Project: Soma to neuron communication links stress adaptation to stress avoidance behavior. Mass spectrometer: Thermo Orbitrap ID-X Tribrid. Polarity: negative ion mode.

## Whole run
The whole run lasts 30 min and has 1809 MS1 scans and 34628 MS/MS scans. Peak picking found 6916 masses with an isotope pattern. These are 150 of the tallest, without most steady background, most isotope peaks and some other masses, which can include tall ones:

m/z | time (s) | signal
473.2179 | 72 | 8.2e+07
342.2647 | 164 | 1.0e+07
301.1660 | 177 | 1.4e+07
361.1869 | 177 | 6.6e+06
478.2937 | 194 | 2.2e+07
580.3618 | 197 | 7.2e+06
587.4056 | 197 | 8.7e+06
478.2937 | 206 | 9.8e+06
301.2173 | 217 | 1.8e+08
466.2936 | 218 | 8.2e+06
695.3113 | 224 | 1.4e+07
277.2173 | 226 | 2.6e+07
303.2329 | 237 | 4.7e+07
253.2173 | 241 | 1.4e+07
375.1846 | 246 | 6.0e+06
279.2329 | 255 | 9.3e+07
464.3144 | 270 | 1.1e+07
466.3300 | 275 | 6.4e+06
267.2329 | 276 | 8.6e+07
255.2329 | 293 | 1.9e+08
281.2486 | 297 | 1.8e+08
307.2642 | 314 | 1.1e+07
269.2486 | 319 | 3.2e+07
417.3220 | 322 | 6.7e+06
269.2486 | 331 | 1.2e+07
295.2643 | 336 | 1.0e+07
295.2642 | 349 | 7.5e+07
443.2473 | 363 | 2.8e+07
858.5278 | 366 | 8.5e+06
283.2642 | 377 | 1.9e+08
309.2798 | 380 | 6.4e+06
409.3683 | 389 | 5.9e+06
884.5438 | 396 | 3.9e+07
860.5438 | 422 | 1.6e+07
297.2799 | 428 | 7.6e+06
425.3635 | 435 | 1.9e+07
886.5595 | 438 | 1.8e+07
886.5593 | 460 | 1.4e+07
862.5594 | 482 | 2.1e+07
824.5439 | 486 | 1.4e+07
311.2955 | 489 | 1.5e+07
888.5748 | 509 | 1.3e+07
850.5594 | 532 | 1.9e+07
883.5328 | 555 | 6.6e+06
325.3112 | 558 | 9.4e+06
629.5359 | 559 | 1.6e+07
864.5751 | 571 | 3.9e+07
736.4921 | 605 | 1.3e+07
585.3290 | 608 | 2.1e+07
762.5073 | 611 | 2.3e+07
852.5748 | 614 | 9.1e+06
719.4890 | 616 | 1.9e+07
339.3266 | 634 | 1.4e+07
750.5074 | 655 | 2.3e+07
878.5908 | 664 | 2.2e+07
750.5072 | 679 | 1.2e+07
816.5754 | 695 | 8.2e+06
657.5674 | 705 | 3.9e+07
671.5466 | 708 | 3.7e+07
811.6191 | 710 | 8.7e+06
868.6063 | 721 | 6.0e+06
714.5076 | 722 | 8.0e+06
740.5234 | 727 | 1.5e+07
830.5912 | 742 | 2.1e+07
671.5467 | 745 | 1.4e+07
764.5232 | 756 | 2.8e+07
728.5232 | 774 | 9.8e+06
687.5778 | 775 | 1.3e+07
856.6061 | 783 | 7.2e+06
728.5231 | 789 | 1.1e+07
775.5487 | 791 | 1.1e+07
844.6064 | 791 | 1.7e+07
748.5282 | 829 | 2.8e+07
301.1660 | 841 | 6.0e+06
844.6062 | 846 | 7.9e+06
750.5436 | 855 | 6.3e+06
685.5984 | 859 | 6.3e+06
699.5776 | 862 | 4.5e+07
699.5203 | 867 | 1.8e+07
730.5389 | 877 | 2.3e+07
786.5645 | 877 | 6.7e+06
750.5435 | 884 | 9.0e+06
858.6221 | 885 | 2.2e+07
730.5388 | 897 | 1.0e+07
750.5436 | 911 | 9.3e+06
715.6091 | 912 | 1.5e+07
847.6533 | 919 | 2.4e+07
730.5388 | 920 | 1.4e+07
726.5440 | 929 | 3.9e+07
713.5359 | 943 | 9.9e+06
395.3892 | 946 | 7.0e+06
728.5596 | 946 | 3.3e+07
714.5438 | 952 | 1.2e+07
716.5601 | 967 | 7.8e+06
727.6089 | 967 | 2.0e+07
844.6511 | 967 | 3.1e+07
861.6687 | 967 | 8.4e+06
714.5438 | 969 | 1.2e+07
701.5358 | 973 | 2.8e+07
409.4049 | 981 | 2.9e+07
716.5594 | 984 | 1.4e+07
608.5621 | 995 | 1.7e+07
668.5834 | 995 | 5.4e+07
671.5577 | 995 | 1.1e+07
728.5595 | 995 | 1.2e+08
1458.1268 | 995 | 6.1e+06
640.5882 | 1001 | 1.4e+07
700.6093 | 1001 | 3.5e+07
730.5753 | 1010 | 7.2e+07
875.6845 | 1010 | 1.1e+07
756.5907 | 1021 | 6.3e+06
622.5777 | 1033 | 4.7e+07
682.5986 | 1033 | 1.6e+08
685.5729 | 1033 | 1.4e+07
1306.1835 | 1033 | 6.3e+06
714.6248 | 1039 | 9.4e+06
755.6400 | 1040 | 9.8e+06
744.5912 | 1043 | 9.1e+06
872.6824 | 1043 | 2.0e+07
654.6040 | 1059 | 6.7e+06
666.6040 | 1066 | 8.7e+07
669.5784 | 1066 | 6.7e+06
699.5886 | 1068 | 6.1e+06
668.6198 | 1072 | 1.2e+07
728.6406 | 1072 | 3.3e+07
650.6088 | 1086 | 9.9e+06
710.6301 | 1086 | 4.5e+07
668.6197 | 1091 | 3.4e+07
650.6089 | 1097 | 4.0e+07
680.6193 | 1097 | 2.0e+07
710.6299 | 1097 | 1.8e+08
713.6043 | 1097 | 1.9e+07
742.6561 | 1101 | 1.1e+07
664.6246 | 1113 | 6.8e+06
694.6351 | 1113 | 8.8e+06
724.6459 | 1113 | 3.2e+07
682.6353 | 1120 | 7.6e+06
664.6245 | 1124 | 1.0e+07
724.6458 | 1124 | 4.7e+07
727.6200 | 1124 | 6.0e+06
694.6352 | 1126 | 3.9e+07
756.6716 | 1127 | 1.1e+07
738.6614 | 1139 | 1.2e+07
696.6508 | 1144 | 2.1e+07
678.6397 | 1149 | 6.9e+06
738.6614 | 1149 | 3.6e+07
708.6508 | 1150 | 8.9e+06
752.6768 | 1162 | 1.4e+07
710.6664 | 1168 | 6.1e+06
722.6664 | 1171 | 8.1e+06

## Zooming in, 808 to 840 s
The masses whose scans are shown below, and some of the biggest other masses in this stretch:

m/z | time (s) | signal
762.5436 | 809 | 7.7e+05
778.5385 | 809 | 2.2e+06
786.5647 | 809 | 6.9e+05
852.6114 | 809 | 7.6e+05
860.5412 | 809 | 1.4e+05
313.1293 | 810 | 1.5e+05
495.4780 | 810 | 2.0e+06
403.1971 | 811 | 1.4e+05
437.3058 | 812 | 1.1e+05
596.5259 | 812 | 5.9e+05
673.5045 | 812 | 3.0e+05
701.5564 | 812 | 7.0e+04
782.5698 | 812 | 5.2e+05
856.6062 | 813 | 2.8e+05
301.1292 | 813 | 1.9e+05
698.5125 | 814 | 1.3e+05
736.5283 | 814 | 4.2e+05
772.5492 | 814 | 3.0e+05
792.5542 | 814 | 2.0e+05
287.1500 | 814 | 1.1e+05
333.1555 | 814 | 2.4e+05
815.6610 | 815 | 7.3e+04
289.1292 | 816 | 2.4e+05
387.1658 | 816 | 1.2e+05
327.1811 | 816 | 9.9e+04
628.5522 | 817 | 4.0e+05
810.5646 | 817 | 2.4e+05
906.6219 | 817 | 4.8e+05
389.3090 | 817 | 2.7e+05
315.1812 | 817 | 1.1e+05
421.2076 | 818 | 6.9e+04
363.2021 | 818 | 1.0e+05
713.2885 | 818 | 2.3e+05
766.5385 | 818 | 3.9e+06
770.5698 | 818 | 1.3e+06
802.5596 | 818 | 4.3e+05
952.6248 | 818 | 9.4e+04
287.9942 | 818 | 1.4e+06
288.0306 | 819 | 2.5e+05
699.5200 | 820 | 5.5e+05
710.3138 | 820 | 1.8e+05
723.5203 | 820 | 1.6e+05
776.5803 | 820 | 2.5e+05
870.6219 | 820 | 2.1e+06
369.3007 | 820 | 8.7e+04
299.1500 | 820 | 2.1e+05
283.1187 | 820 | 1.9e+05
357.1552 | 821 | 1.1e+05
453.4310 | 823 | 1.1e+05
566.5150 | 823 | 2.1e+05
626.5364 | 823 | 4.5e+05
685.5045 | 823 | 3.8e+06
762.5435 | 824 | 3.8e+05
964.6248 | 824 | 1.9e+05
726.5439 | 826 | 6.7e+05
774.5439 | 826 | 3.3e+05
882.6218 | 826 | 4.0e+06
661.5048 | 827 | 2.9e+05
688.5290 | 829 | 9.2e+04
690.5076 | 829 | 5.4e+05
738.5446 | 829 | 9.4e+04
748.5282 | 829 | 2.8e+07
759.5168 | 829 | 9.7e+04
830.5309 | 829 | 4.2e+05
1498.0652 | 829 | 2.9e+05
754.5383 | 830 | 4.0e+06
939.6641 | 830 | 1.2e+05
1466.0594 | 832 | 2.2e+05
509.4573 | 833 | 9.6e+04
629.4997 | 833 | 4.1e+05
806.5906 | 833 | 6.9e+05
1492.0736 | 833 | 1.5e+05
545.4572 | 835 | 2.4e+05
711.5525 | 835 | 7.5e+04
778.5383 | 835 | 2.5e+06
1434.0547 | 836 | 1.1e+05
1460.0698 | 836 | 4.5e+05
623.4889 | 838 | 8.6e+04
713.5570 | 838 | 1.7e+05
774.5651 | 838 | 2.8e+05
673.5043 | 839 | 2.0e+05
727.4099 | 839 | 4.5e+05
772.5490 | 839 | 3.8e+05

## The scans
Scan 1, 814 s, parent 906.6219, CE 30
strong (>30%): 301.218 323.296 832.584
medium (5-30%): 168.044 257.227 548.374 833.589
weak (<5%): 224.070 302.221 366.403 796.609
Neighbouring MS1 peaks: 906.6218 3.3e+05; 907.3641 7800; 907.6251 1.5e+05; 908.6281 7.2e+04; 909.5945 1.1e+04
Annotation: PC 20:5_21:1, C49H86NO8P, [M+CH3COO]-; phosphatidylcholine by its class-specific fragments.
Annotated peaks:
  m/z 168.044 C4H11NO4P-
  m/z 257.227 C19H29-
  m/z 301.218 C20H29O2-
  m/z 323.296 C21H39O2-
  m/z 832.584 C48H83NO8P-

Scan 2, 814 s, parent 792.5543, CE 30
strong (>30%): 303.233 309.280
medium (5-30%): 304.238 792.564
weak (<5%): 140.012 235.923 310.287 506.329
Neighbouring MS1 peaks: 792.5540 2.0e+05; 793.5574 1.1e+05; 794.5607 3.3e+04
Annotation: PE 20:1_20:4, C45H80NO8P, [M-H]-; phosphatidylethanolamine by its class-specific fragments.
Annotated peaks:
  m/z 140.012 C2H7NO4P-
  m/z 303.233 C20H31O2-
  m/z 309.280 C20H37O2-
  m/z 792.564 precursor

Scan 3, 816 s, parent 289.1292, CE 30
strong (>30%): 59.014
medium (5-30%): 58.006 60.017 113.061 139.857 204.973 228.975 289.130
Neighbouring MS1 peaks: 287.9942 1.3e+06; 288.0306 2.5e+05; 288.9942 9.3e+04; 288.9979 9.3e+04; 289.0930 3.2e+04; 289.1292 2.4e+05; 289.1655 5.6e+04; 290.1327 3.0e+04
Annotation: Ion formula C13H21O7-; adduct and structure open. This scan alone may not settle the call. (p = 0.90) The spectrum may be mixed.
Annotated peaks:
  m/z 59.014 C2H3O2-
  m/z 113.061 C6H9O2-
  m/z 289.130 precursor

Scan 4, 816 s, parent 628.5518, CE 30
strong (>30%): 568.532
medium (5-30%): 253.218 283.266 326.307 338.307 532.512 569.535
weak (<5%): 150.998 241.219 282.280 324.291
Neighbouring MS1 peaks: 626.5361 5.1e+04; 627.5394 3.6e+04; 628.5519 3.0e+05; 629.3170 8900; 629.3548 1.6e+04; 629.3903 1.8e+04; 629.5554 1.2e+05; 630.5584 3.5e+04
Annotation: Likely formula C35H71NO4 ([M+CH3COO]-, ion C37H74NO6-). (p = 0.99).
Annotated peaks:
  m/z 253.218 C16H29O2-
  m/z 282.280 C18H36NO-
  m/z 324.291 C20H38NO2-
  m/z 326.307 C20H40NO2-
  m/z 338.307 C21H40NO2-
  m/z 568.532 C35H70NO4-

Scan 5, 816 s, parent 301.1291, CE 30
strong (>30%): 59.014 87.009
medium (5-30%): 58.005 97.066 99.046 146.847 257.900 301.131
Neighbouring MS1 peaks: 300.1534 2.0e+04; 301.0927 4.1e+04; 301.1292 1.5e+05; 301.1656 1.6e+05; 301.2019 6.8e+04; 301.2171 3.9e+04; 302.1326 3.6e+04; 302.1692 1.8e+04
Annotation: Tentative composition C14H21O7-. (p = 0.68) The spectrum may be mixed.
Annotated peaks:
  m/z 59.014 C2H3O2-
  m/z 87.009 C3H3O3-
  m/z 97.066 C6H9O-
  m/z 99.046 C5H7O2-
  m/z 301.131 precursor

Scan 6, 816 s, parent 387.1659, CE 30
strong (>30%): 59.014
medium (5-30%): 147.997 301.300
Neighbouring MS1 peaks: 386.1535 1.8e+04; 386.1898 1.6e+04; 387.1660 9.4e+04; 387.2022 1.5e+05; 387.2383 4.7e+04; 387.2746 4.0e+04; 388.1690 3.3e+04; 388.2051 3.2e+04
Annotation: Tentative composition C18H27O9-. (p = 0.85) The spectrum may be mixed.
Annotated peaks:
  m/z 59.014 C2H3O2-

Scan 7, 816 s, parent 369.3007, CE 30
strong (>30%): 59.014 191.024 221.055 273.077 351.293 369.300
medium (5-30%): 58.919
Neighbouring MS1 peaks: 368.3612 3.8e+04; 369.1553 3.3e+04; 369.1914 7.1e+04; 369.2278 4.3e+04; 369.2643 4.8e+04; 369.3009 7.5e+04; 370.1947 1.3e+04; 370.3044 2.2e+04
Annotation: Tentative composition C22H41O4-. The spectrum may be mixed.

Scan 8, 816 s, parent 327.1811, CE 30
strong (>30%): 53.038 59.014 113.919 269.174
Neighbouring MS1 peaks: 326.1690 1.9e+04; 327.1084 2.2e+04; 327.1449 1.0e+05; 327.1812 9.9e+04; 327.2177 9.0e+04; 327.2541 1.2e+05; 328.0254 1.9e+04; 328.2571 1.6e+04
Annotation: Tentative composition C17H27O6-. The spectrum may be mixed.

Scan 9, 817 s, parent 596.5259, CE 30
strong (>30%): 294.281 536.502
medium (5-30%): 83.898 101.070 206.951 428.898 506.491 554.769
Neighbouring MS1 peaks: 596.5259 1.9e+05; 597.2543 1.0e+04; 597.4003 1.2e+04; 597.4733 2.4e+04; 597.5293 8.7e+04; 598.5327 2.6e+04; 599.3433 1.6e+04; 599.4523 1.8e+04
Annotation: Ion formula C36H70NO5-; adduct and structure open. This scan alone may not settle the call.

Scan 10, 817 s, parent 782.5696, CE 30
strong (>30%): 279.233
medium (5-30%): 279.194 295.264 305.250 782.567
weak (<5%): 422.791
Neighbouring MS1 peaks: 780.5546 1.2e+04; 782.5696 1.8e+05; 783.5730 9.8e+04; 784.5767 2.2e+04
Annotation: Likely formula C44H82NO8P ([M-H]-, ion C44H81NO8P-). (p = 0.99).
Annotated peaks:
  m/z 279.233 C18H31O2-
  m/z 295.264 C19H35O2-
  m/z 782.567 precursor

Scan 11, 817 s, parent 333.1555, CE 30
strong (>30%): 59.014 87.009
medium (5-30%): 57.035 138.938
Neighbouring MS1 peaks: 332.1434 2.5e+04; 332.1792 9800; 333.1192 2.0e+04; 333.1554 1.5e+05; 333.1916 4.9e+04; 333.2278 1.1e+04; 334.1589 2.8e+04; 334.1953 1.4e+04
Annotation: Tentative composition C15H25O8-. (p = 0.57).
Annotated peaks:
  m/z 57.035 C3H5O-
  m/z 59.014 C2H3O2-
  m/z 87.009 C3H3O3-

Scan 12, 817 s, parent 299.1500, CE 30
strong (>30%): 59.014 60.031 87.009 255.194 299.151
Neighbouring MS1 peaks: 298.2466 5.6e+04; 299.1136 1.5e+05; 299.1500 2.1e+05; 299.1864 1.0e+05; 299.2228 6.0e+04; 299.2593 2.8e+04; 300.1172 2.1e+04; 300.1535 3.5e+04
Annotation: Tentative composition C15H23O6-. (p = 0.82) The spectrum may be mixed.
Annotated peaks:
  m/z 59.014 C2H3O2-
  m/z 87.009 C3H3O3-
  m/z 299.151 precursor

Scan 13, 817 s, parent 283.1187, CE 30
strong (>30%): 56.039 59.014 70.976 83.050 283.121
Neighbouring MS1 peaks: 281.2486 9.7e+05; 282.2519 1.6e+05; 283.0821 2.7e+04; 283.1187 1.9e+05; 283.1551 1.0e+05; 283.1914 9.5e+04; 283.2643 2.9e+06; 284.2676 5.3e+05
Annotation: Tentative composition C14H19O6-. This scan alone may not settle the call. (p = 0.90) The spectrum may be mixed.
Annotated peaks:
  m/z 59.014 C2H3O2-
  m/z 83.050 C5H7O-
  m/z 283.121 precursor

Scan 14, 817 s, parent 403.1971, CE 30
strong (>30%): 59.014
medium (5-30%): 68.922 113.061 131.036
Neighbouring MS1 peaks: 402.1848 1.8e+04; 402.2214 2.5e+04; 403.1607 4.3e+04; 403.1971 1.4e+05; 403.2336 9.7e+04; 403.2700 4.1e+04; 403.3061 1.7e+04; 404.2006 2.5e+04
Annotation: Tentative composition C19H31O9-. (p = 0.79) The spectrum may be mixed.
Annotated peaks:
  m/z 59.014 C2H3O2-
  m/z 113.061 C6H9O2-

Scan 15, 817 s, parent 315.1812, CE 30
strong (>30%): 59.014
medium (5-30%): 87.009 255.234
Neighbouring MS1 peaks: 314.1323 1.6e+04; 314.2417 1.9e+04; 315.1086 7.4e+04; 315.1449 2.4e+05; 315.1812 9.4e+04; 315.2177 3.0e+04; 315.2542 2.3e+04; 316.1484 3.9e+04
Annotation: Tentative composition C16H27O6-. (p = 0.66) The spectrum may be mixed.
Annotated peaks:
  m/z 59.014 C2H3O2-
  m/z 87.009 C3H3O3-

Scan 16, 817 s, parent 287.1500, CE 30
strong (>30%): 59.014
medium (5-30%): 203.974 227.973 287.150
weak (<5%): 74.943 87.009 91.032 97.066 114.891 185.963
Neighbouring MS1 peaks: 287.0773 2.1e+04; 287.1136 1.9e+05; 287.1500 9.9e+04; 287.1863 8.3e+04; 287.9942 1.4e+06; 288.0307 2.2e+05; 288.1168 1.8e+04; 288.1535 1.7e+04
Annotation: Tentative composition C14H23O6-. (p = 0.57) The spectrum may be mixed.
Annotated peaks:
  m/z 59.014 C2H3O2-
  m/z 87.009 C3H3O3-
  m/z 287.150 precursor

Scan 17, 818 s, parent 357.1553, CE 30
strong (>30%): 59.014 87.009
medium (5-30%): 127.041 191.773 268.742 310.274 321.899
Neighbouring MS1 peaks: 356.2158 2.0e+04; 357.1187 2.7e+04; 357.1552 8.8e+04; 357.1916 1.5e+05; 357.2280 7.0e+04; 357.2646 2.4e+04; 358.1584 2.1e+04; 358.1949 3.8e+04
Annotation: Tentative composition C17H25O8-. This scan alone may not settle the call. (p = 0.89) The spectrum may be mixed.
Annotated peaks:
  m/z 59.014 C2H3O2-
  m/z 87.009 C3H3O3-

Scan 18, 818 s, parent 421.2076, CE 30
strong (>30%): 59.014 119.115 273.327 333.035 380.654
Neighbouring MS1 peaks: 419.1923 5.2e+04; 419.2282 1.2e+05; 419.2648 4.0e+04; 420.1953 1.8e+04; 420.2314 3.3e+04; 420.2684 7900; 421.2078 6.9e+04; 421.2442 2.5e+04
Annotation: Tentative composition C19H33O10-. This scan alone may not settle the call. Some main peaks are unassigned, so the spectrum may be mixed.

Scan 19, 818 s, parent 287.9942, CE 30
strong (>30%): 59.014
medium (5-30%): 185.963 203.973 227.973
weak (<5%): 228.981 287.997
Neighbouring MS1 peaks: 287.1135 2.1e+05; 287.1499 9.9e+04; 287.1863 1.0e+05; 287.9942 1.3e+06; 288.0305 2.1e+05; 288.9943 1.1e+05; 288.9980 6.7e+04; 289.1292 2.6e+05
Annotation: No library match. Tentative formulas, best first: C8H8N3O5P2- 0.60. The first would be C8H9N3O5P2 as [M-H]-. Under C8H8N3O5P2-: assigned product ions: 227.973 C6H4N3O3P2-, 203.973 C4H4N3O3P2-, 59.014 C2H3O2-. Losses from the precursor: C2H4O2 to 227.973.

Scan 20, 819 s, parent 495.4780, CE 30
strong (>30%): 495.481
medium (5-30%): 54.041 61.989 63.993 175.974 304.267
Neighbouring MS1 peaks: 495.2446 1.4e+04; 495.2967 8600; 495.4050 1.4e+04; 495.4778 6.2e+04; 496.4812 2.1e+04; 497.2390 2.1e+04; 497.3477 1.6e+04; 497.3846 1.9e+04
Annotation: Tentative composition C32H63O3-.

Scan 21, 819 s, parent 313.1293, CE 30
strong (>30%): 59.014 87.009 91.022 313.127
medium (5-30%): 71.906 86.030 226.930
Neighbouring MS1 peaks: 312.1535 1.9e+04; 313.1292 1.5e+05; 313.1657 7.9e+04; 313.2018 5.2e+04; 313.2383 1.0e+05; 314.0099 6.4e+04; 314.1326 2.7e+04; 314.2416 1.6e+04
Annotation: Tentative composition C15H21O7-. This scan alone may not settle the call. (p = 0.71) The spectrum may be mixed.
Annotated peaks:
  m/z 59.014 C2H3O2-
  m/z 87.009 C3H3O3-
  m/z 313.127 precursor

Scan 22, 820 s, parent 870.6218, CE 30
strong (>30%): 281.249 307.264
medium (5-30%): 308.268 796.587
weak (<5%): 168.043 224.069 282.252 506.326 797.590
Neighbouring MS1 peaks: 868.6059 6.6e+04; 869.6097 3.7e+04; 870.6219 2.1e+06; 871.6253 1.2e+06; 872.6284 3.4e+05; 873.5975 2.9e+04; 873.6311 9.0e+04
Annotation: Level 3: PC 18:1_20:2 | C46H86NO8P | [M+CH3COO]-.
Annotated peaks:
  m/z 281.249 C18H33O2-
  m/z 307.264 C20H35O2-
  m/z 506.326 C25H49NO7P-
  m/z 796.587 C45H83NO8P-

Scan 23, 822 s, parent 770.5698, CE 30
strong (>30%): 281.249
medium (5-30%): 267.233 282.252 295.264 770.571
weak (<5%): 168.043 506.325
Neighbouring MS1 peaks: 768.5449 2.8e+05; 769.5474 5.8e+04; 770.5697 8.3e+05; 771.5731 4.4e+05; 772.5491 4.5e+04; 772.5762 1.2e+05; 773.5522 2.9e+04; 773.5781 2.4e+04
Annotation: Likely formula C43H82NO8P ([M-H]-, ion C43H81NO8P-). (p = 0.99).
Annotated peaks:
  m/z 267.233 C17H31O2-
  m/z 281.249 C18H33O2-
  m/z 295.264 C19H35O2-
  m/z 770.571 precursor

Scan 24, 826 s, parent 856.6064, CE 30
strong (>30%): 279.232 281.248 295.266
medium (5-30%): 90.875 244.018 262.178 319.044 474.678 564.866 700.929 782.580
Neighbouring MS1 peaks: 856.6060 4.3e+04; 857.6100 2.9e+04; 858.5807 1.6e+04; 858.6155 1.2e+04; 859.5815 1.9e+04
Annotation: Tentative composition C47H87NO10P-. (p = 0.71).
Annotated peaks:
  m/z 244.018 C12H7NO3P-
  m/z 279.232 C18H31O2-
  m/z 281.248 C18H33O2-

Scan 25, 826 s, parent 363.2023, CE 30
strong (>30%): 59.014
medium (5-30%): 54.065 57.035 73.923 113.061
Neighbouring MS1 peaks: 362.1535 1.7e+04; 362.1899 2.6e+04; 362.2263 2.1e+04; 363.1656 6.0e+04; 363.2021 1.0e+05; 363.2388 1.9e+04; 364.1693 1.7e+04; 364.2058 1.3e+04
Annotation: Tentative composition C17H31O8-. (p = 0.87).
Annotated peaks:
  m/z 57.035 C3H5O-
  m/z 59.014 C2H3O2-
  m/z 113.061 C6H9O2-

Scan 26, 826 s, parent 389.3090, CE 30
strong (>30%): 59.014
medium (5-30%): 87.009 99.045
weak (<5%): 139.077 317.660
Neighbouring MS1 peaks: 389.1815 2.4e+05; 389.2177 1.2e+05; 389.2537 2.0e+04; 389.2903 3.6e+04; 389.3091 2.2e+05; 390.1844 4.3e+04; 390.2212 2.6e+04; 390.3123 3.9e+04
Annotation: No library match. Tentative formulas, best first: C22H45O3S- 0.36. The spectrum may be mixed.

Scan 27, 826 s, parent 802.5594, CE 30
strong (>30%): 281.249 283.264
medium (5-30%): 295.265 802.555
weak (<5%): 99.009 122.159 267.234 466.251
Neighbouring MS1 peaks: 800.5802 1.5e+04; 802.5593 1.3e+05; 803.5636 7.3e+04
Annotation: Tentative composition C43H81NO10P-. (p = 0.67).
Possible structures for C43H82NO10P [M-H]- (probability):
  CCCCCCCCC=CCCCCCCCC(=O)OC(COC(=O)CCCCCCCCCCCCCCCCC)COP(=O)(O)OCCNCC(=O)O (0.07)
  CCCCCCCCC=CCCCCCCCC(=O)OCC(COP(=O)(O)OCC(N)(CO)CO)OC(=O)CCCCCCCC=CCCCCCCCC (0.05)
  other (0.88)
Annotated peaks:
  m/z 267.234 C17H31O2-
  m/z 281.249 C18H33O2-
  m/z 283.264 C18H35O2-
  m/z 295.265 C19H35O2-
  m/z 802.555 precursor

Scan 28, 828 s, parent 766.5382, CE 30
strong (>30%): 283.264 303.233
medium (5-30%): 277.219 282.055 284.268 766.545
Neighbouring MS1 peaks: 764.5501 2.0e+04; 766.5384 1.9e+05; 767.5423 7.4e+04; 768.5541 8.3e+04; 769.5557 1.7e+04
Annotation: Probably PE 38:4, C43H78NO8P, as [M-H]-. (p = 0.86).
Annotated peaks:
  m/z 283.264 C18H35O2-
  m/z 303.233 C20H31O2-
  m/z 766.545 precursor

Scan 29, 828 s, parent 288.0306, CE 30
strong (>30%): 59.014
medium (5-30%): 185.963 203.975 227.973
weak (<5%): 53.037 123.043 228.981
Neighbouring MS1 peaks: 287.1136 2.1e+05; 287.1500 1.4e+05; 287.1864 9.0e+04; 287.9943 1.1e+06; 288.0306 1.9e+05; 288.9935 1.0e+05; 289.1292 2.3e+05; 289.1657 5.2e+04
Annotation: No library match. Tentative formulas, best first: C11H12Cl2N3O2- 0.16. The spectrum may be mixed.

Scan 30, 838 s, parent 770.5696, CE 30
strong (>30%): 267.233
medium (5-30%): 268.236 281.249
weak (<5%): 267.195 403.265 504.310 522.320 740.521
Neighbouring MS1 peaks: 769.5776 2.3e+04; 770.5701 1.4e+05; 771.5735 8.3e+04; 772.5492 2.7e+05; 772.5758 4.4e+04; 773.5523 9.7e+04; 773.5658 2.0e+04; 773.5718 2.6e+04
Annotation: Likely formula C43H82NO8P ([M-H]-, ion C43H81NO8P-). (p = 1.00).
Annotated peaks:
  m/z 267.233 C17H31O2-
  m/z 281.249 C18H33O2-
  m/z 522.320 C25H49NO8P-

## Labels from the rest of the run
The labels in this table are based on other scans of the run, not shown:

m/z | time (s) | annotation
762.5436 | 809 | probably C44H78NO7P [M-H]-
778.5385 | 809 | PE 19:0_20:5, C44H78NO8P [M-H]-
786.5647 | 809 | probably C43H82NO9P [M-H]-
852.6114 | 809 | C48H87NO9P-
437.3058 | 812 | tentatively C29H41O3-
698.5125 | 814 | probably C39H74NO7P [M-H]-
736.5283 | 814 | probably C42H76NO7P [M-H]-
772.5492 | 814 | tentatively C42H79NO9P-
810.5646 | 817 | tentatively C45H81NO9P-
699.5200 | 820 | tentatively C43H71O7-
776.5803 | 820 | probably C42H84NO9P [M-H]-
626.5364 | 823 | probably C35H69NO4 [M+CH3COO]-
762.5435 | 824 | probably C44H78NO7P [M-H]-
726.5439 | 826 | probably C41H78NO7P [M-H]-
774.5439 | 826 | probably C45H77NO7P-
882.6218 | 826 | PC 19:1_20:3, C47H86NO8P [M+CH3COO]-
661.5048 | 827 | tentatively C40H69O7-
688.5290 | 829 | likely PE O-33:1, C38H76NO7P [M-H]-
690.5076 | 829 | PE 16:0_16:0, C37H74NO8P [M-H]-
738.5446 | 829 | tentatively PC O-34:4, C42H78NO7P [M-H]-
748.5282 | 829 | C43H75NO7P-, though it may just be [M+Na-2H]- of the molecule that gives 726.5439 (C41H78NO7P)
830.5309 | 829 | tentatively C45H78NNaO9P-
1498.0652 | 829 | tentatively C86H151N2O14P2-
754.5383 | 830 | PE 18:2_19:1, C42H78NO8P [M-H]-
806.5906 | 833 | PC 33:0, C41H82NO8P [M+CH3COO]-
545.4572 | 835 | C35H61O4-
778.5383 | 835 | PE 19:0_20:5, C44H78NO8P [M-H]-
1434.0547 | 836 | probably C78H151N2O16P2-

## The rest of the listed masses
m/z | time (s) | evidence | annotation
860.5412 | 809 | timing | probably [M-H+CH3COONa]- of the molecule that gives 778.5385 (PE 19:0_20:5)
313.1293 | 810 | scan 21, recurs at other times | tentatively C15H21O7- (the spectrum may be mixed) (perhaps background, or a peak's tail)
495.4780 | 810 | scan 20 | tentatively C32H63O3-
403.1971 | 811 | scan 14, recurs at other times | tentatively C19H31O9- (the spectrum may be mixed) (perhaps background, or a peak's tail)
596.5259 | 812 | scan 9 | probably C36H70NO5-
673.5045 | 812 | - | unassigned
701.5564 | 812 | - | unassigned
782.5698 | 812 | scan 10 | probably C44H82NO8P [M-H]-
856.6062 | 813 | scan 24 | tentatively C47H87NO10P-
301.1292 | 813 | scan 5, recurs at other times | tentatively C14H21O7- (the spectrum may be mixed) (perhaps background, or a peak's tail)
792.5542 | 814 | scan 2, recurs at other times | PE 20:1_20:4, C45H80NO8P [M-H]- (perhaps background, or a peak's tail)
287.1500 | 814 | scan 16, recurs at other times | tentatively C14H23O6- (the spectrum may be mixed) (perhaps background, or a peak's tail)
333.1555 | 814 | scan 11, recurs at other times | tentatively C15H25O8- (perhaps background, or a peak's tail)
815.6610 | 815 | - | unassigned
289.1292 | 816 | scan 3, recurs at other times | probably C13H21O7- (the spectrum may be mixed) (perhaps background, or a peak's tail)
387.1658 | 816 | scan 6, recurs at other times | tentatively C18H27O9- (the spectrum may be mixed) (perhaps background, or a peak's tail)
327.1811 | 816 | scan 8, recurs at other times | tentatively C17H27O6- (the spectrum may be mixed) (perhaps background, or a peak's tail)
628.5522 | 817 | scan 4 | probably C35H71NO4 [M+CH3COO]-
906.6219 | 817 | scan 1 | PC 20:5_21:1, C49H86NO8P [M+CH3COO]-
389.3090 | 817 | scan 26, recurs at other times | unassigned (perhaps background, or a peak's tail)
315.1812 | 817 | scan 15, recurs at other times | tentatively C16H27O6- (the spectrum may be mixed) (perhaps background, or a peak's tail)
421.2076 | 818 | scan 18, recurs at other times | tentatively C19H33O10- (the spectrum may be mixed) (perhaps background, or a peak's tail)
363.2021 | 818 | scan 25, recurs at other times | tentatively C17H31O8- (perhaps background, or a peak's tail)
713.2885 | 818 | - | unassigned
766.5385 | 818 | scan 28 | likely PE 38:4, C43H78NO8P [M-H]-
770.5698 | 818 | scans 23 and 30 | probably C43H82NO8P [M-H]-
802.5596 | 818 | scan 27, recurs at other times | tentatively C43H81NO10P- (perhaps background, or a peak's tail)
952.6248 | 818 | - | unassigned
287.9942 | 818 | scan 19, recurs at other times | unassigned (perhaps background, or a peak's tail)
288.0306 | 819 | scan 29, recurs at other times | unassigned (perhaps background, or a peak's tail)
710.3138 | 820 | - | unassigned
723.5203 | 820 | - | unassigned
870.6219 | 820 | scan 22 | PC 18:1_20:2, C46H86NO8P [M+CH3COO]-
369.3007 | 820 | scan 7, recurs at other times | tentatively C22H41O4- (the spectrum may be mixed) (perhaps background, or a peak's tail)
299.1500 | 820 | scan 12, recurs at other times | tentatively C15H23O6- (the spectrum may be mixed) (perhaps background, or a peak's tail)
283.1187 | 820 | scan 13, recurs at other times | tentatively C14H19O6- (the spectrum may be mixed) (perhaps background, or a peak's tail)
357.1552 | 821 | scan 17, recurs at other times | tentatively C17H25O8- (the spectrum may be mixed) (perhaps background, or a peak's tail)
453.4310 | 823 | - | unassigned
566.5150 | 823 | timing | probably [M-H]- of the molecule that gives 626.5364 (C35H69NO4)
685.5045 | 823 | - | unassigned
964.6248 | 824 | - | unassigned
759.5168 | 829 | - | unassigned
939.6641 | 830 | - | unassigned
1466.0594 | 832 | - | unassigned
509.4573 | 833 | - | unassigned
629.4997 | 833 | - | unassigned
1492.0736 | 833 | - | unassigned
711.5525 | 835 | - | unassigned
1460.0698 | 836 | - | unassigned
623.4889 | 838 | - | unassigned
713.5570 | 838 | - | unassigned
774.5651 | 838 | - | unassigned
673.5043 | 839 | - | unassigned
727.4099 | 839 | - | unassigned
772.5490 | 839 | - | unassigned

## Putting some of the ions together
- At 809 s, 2 masses probably come from one molecule, PE 19:0_20:5 (C44H78NO8P): 778.5385 [M-H]- and 860.5412 [M-H+CH3COONa]-.
- At 823 s, 2 masses probably come from one molecule, C35H69NO4: 626.5364 [M+CH3COO]- and 566.5150 [M-H]-.